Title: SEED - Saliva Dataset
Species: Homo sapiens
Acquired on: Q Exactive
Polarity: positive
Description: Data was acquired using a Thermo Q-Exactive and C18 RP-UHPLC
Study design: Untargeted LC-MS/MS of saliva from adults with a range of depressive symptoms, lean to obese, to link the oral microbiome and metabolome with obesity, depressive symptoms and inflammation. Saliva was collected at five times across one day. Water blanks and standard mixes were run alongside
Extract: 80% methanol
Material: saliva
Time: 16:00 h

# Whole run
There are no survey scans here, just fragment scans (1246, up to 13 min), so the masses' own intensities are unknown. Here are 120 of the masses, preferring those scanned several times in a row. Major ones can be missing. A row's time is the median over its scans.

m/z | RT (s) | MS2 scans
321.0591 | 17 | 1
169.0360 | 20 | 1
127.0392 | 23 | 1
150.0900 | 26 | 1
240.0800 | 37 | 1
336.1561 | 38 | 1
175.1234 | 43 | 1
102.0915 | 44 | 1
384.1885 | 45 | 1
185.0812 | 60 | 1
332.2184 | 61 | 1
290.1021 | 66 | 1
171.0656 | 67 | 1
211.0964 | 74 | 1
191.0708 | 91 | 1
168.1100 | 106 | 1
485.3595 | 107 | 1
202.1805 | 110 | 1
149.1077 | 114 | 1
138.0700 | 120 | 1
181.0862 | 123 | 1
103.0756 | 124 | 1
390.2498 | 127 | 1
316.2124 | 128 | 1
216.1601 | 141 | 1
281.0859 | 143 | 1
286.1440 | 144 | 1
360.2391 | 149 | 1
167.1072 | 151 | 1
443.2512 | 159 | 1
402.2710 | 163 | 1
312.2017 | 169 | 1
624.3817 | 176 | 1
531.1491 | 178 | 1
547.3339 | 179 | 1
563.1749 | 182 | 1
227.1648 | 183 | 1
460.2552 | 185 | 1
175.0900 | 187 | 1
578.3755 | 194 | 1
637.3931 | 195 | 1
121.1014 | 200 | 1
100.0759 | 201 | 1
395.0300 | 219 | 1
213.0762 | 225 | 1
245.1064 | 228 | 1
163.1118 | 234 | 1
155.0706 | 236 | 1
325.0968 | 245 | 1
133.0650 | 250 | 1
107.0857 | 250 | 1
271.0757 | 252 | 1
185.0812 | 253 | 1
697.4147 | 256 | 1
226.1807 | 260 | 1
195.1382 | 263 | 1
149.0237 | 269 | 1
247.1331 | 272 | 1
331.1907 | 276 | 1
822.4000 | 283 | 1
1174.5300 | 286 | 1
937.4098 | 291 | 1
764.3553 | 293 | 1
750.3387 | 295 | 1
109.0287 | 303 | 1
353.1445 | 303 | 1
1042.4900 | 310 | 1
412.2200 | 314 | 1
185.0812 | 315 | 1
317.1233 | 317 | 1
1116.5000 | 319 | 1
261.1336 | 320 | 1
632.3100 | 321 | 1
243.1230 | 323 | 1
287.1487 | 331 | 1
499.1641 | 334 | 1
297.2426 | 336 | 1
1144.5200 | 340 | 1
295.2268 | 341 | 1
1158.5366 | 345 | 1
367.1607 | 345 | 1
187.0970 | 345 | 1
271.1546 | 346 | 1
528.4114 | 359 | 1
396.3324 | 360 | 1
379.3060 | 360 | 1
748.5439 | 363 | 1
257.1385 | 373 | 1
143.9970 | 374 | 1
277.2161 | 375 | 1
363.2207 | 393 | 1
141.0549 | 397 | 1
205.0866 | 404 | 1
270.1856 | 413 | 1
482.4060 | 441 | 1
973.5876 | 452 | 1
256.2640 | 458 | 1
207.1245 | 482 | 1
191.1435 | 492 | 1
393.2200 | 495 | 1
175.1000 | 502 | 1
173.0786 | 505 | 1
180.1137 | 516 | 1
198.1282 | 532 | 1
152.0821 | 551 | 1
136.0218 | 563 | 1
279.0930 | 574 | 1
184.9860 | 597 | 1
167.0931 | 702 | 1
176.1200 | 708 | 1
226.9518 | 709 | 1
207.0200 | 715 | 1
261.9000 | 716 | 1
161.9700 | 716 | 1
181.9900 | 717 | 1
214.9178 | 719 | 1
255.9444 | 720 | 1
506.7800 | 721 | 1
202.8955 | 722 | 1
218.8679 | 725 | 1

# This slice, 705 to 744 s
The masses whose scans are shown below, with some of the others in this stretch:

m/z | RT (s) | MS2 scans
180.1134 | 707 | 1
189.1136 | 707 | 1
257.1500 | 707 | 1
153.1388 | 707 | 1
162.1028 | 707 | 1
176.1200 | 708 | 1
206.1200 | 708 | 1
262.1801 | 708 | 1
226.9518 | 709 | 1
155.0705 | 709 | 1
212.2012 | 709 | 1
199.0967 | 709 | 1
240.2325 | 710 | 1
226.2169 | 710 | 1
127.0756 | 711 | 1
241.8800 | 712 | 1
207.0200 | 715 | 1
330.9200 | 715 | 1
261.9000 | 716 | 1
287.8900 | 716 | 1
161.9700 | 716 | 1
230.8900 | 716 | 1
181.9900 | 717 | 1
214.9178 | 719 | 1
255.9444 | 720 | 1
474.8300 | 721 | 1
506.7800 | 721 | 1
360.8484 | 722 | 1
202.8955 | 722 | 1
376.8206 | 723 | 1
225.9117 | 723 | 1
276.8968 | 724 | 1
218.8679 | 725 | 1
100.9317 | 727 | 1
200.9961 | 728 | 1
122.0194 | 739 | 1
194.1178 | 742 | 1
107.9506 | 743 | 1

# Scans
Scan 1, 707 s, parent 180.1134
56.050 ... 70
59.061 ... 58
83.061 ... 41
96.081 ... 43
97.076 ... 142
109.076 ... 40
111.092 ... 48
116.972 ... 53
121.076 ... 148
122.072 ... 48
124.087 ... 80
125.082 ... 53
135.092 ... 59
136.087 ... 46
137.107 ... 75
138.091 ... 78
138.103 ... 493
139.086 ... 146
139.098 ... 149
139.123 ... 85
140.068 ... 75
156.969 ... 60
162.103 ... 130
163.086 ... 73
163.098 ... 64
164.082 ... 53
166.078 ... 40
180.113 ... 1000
The ion is C9H14N3O+.
Peaks: m/z 56.050 C3H6N+; m/z 59.061 C2H7N2+; m/z 83.061 C4H7N2+ (loss of C5H7NO); m/z 96.081 C6H10N+ (loss of C3H4N2O); m/z 97.076 C5H9N2+ (loss of C4H5NO); m/z 109.076 C6H9N2+ (loss of C3H5NO); m/z 111.092 C6H11N2+ (loss of C3H3NO); m/z 121.076 C7H9N2+ (loss of C2H5NO); m/z 122.072 C6H8N3+ (loss of C3H6O); m/z 124.087 C6H10N3+ (loss of C3H4O); m/z 135.092 C8H11N2+ (loss of CH3NO); m/z 136.087 C7H10N3+ (loss of C2H4O); m/z 137.107 C8H13N2+ (loss of HNCO); m/z 138.091 C8H12NO+ (loss of CH2N2); m/z 138.103 C7H12N3+ (loss of C2H2O); m/z 139.086 C7H11N2O+ (loss of C2H3N); m/z 162.103 C9H12N3+ (loss of H2O); m/z 163.086 C9H11N2O+ (loss of NH3); m/z 164.082 C8H10N3O+ (loss of CH4); m/z 180.113 C9H14N3O+ precursor

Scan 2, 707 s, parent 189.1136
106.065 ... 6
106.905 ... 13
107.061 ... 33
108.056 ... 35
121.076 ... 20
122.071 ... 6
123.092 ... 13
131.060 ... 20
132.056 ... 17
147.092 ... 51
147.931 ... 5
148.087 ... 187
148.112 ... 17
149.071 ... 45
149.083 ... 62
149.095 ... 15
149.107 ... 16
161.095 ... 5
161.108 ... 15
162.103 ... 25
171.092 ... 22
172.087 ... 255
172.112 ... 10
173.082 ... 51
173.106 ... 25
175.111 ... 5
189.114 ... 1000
The ion is C10H13N4+. Possibly formed in the source.
Peaks: m/z 107.061 C6H7N2+ (loss of C4H6N2); m/z 108.056 C5H6N3+ (loss of C5H7N); m/z 121.076 C7H9N2+ (loss of C3H4N2); m/z 123.092 C7H11N2+ (loss of C3H2N2); m/z 131.060 C8H7N2+ (loss of C2H6N2); m/z 132.056 C7H6N3+ (loss of C3H7N); m/z 147.092 C9H11N2+ (loss of CH2N2); m/z 148.087 C8H10N3+ (loss of C2H3N); m/z 149.083 C7H9N4+ (loss of C3H4); m/z 149.107 C9H13N2+ (loss of CN2); m/z 162.103 C9H12N3+ (loss of HCN); m/z 172.087 C10H10N3+ (loss of NH3); m/z 173.082 C9H9N4+ (loss of CH4); m/z 189.114 C10H13N4+ precursor

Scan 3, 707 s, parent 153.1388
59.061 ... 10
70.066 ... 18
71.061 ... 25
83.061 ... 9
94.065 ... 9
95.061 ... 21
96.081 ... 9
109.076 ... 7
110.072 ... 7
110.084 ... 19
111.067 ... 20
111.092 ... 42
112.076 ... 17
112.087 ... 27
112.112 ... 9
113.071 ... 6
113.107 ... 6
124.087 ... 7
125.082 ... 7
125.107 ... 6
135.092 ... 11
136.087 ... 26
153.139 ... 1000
The ion is C9H17N2+.
Peaks: m/z 59.061 C2H7N2+ (loss of C7H10); m/z 70.066 C4H8N+ (loss of C5H9N); m/z 71.061 C3H7N2+ (loss of C6H10); m/z 83.061 C4H7N2+ (loss of C5H10); m/z 94.065 C6H8N+ (loss of C3H9N); m/z 95.061 C5H7N2+ (loss of C4H10); m/z 96.081 C6H10N+ (loss of C3H7N); m/z 109.076 C6H9N2+ (loss of C3H8); m/z 111.092 C6H11N2+ (loss of C3H6); m/z 112.112 C7H14N+ (loss of C2H3N); m/z 113.107 C6H13N2+ (loss of C3H4); m/z 125.107 C7H13N2+ (loss of C2H4); m/z 153.139 C9H17N2+ precursor

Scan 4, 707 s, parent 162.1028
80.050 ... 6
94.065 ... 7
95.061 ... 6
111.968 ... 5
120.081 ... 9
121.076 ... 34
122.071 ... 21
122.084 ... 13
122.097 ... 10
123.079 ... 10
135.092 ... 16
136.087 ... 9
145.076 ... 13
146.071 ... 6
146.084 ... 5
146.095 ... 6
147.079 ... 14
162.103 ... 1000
The ion is C9H12N3+.
Peaks: m/z 80.050 C5H6N+ (loss of C4H6N2); m/z 94.065 C6H8N+ (loss of C3H4N2); m/z 95.061 C5H7N2+ (loss of C4H5N); m/z 120.081 C8H10N+ (loss of CH2N2); m/z 121.076 C7H9N2+ (loss of C2H3N); m/z 122.071 C6H8N3+ (loss of C3H4); m/z 122.084 C7H10N2+•; m/z 122.097 C8H12N+ (loss of CN2); m/z 123.079 C6H9N3+•; m/z 135.092 C8H11N2+ (loss of HCN); m/z 136.087 C7H10N3+ (loss of C2H2); m/z 145.076 C9H9N2+ (loss of NH3); m/z 146.071 C8H8N3+ (loss of CH4); m/z 146.084 C9H10N2+•; m/z 147.079 C8H9N3+•; m/z 162.103 C9H12N3+ precursor

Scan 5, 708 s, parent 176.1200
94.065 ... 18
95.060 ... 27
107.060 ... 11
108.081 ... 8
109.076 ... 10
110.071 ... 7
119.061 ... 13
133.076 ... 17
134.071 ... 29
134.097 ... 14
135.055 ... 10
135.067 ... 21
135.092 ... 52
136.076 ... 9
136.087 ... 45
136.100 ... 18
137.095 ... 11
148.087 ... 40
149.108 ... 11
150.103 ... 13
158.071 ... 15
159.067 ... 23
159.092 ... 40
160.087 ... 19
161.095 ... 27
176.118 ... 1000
The ion is C10H14N3+.
Peaks: m/z 94.065 C6H8N+ (loss of C4H6N2); m/z 95.060 C5H7N2+ (loss of C5H7N); m/z 107.060 C6H7N2+ (loss of C4H7N); m/z 108.081 C7H10N+ (loss of C3H4N2); m/z 109.076 C6H9N2+ (loss of C4H5N); m/z 110.071 C5H8N3+ (loss of C5H6); m/z 119.061 C7H7N2+ (loss of C3H7N); m/z 133.076 C8H9N2+ (loss of C2H5N); m/z 134.071 C7H8N3+ (loss of C3H6); m/z 134.097 C9H12N+ (loss of CH2N2); m/z 135.092 C8H11N2+ (loss of C2H3N); m/z 136.087 C7H10N3+ (loss of C3H4); m/z 136.100 C8H12N2+•; m/z 137.095 C7H11N3+•; m/z 148.087 C8H10N3+ (loss of C2H4); m/z 149.108 C9H13N2+ (loss of HCN); m/z 150.103 C8H12N3+ (loss of C2H2); m/z 159.092 C10H11N2+ (loss of NH3); m/z 160.087 C9H10N3+ (loss of CH4); m/z 161.095 C9H11N3+•; m/z 176.118 C10H14N3+ precursor

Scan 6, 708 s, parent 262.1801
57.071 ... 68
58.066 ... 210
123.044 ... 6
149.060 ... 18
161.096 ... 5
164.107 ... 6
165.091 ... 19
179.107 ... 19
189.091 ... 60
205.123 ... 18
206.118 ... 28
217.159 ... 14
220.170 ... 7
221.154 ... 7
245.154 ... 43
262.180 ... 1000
The ion is C16H24NO2+.
Peaks: m/z 57.071 C4H9+; m/z 58.066 C3H8N+; m/z 149.060 C9H9O2+; m/z 165.091 C10H13O2+ (loss of C6H11N); m/z 179.107 C11H15O2+ (loss of C5H9N); m/z 189.091 C12H13O2+ (loss of C4H11N); m/z 205.123 C13H17O2+ (loss of C3H7N); m/z 206.118 C12H16NO2+ (loss of C4H8); m/z 217.159 C15H21O+ (loss of CH3NO); m/z 245.154 C16H21O2+ (loss of NH3); m/z 262.180 C16H24NO2+ precursor

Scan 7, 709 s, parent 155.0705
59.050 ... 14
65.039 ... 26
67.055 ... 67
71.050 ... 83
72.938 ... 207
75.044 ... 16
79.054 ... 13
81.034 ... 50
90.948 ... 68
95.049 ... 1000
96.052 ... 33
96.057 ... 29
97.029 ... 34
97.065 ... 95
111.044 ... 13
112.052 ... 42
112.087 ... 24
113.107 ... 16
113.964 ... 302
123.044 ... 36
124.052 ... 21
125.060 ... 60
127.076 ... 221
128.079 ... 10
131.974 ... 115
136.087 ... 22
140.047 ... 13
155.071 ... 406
The ion is C8H11O3+.
Peaks: m/z 67.055 C5H7+ (loss of C3H4O3); m/z 71.050 C4H7O+ (loss of C4H4O2); m/z 81.034 C5H5O+ (loss of C3H6O2); m/z 95.049 C6H7O+ (loss of C2H4O2); m/z 97.065 C6H9O+ (loss of C2H2O2); m/z 125.060 C7H9O2+ (loss of CH2O); m/z 127.076 C7H11O2+ (loss of CO); m/z 155.071 C8H11O3+ precursor

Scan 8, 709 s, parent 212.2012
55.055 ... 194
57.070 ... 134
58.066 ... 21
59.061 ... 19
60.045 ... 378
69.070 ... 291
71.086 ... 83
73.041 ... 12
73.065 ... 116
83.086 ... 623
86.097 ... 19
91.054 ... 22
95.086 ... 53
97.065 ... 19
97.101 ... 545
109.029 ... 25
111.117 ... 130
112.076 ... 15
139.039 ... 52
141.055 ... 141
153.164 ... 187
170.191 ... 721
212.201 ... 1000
The ion is C13H26NO+.
Peaks: m/z 55.055 C4H7+; m/z 57.070 C4H9+; m/z 60.045 C2H6NO+; m/z 69.070 C5H9+; m/z 71.086 C5H11+; m/z 73.065 C4H9O+; m/z 83.086 C6H11+; m/z 95.086 C7H11+; m/z 97.101 C7H13+; m/z 111.117 C8H15+; m/z 153.164 C11H21+ (loss of C2H5NO); m/z 170.191 C11H24N+ (loss of C2H2O); m/z 212.201 C13H26NO+ precursor

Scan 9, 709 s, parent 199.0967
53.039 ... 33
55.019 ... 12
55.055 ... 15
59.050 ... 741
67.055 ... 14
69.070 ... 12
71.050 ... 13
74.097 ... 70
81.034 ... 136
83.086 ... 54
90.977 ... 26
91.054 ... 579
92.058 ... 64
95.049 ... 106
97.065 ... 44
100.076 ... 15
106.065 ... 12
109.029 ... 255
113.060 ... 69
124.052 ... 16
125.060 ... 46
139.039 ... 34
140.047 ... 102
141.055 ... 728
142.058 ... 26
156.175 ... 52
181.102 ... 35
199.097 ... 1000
The ion is C10H15O4+.
Peaks: m/z 53.039 C4H5+; m/z 59.050 C3H7O+; m/z 81.034 C5H5O+; m/z 83.086 C6H11+; m/z 91.054 C7H7+; m/z 95.049 C6H7O+; m/z 97.065 C6H9O+; m/z 109.029 C6H5O2+ (loss of C4H10O2); m/z 113.060 C6H9O2+ (loss of C4H6O2); m/z 125.060 C7H9O2+ (loss of C3H6O2); m/z 139.039 C7H7O3+ (loss of C3H8O); m/z 140.047 C7H8O3+•; m/z 141.055 C7H9O3+ (loss of C3H6O); m/z 199.097 C10H15O4+ precursor

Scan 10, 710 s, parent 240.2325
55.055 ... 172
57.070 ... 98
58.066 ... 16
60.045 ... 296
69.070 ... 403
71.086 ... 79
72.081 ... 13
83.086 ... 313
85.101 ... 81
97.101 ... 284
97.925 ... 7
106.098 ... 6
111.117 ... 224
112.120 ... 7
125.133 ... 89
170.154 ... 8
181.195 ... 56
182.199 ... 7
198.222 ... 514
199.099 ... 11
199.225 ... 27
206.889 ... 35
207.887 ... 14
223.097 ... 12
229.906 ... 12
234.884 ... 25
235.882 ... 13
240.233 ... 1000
The ion is C15H30NO+.
Peaks: m/z 55.055 C4H7+; m/z 57.070 C4H9+; m/z 60.045 C2H6NO+; m/z 69.070 C5H9+; m/z 71.086 C5H11+; m/z 83.086 C6H11+; m/z 85.101 C6H13+; m/z 97.101 C7H13+; m/z 111.117 C8H15+; m/z 125.133 C9H17+; m/z 181.195 C13H25+ (loss of C2H5NO); m/z 198.222 C13H28N+ (loss of C2H2O); m/z 240.233 C15H30NO+ precursor

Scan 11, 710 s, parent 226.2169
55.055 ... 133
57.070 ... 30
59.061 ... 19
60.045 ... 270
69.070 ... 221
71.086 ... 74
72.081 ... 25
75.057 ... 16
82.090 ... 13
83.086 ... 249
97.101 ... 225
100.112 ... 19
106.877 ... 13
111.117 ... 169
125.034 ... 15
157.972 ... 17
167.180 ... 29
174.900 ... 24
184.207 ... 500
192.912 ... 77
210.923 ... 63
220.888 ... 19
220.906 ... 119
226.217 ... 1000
The ion is C14H28NO+.
Peaks: m/z 55.055 C4H7+; m/z 57.070 C4H9+; m/z 60.045 C2H6NO+; m/z 69.070 C5H9+; m/z 71.086 C5H11+; m/z 72.081 C4H10N+; m/z 83.086 C6H11+; m/z 97.101 C7H13+; m/z 111.117 C8H15+; m/z 167.180 C12H23+ (loss of C2H5NO); m/z 184.207 C12H26N+ (loss of C2H2O); m/z 226.217 C14H28NO+ precursor

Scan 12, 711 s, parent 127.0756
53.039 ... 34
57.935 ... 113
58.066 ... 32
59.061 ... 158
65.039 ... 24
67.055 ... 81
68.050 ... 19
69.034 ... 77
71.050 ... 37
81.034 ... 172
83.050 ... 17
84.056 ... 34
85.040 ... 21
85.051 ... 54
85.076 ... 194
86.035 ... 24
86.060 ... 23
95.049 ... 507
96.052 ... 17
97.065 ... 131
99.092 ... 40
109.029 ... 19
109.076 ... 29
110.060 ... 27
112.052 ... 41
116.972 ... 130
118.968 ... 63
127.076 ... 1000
The ion is C7H11O2+. Possibly formed in the source.
Peaks: m/z 53.039 C4H5+ (loss of C3H6O2); m/z 65.039 C5H5+ (loss of C2H6O2); m/z 67.055 C5H7+ (loss of C2H4O2); m/z 69.034 C4H5O+ (loss of C3H6O); m/z 71.050 C4H7O+ (loss of C3H4O); m/z 81.034 C5H5O+ (loss of C2H6O); m/z 95.049 C6H7O+ (loss of CH4O); m/z 97.065 C6H9O+ (loss of CH2O); m/z 127.076 C7H11O2+ precursor

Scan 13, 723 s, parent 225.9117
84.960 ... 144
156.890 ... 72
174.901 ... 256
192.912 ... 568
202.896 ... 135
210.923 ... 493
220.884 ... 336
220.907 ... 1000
Reads as inorganic or metal-containing ion.

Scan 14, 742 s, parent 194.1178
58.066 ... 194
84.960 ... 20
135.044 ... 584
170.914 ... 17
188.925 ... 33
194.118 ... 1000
Ion C11H16NO2+, likely [M+H]+ of C11H15NO2; structure open.
Possible structures for C11H15NO2 [M+H]+ (probability): 1,3-Benzodioxolylbutanamine, CCC(N)Cc1ccc2c(c1)OCO2: 0.14; 3-[[ethyl(methyl)amino]methyl]benzoic acid, CCN(C)Cc1cccc(C(=O)O)c1: 0.05; none of these: 0.81
Peaks: m/z 58.066 C3H8N+; m/z 135.044 C8H7O2+ (loss of C3H9N); m/z 194.118 C11H16NO2+ precursor

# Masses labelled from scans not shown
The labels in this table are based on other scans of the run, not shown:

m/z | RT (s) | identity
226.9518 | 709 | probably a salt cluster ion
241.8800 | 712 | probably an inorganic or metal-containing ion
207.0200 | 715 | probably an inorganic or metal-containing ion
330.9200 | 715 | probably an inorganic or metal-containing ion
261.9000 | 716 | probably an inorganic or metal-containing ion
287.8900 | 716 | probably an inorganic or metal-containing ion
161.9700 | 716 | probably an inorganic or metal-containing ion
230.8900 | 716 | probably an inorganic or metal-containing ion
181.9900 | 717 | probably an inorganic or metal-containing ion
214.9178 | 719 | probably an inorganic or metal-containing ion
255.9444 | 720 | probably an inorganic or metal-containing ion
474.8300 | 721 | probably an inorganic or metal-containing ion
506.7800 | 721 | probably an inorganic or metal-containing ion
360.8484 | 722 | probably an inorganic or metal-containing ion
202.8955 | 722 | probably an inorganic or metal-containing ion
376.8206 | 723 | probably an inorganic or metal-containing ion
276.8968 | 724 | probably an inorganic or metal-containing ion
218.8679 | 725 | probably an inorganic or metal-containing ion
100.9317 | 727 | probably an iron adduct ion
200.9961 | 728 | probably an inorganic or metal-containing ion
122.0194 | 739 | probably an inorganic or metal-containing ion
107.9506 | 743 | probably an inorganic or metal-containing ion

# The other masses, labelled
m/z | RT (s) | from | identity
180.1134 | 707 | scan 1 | C9H14N3O+
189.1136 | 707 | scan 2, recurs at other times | C10H13N4+ (perhaps background, or a peak's tail)
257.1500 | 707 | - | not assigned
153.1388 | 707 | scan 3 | C9H17N2+
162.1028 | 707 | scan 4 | C9H12N3+
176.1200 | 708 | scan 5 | C10H14N3+
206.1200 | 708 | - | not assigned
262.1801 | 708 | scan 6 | C16H24NO2+
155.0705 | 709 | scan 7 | C8H11O3+
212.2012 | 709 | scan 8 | C13H26NO+
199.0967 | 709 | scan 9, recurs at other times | C10H15O4+ (perhaps background, or a peak's tail)
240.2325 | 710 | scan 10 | C15H30NO+
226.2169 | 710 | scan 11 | C14H28NO+
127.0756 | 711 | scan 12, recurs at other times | C7H11O2+ (perhaps background, or a peak's tail)
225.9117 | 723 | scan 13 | probably an inorganic or metal-containing ion
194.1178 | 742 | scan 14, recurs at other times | probably C11H15NO2 [M+H]+ (perhaps background, or a peak's tail)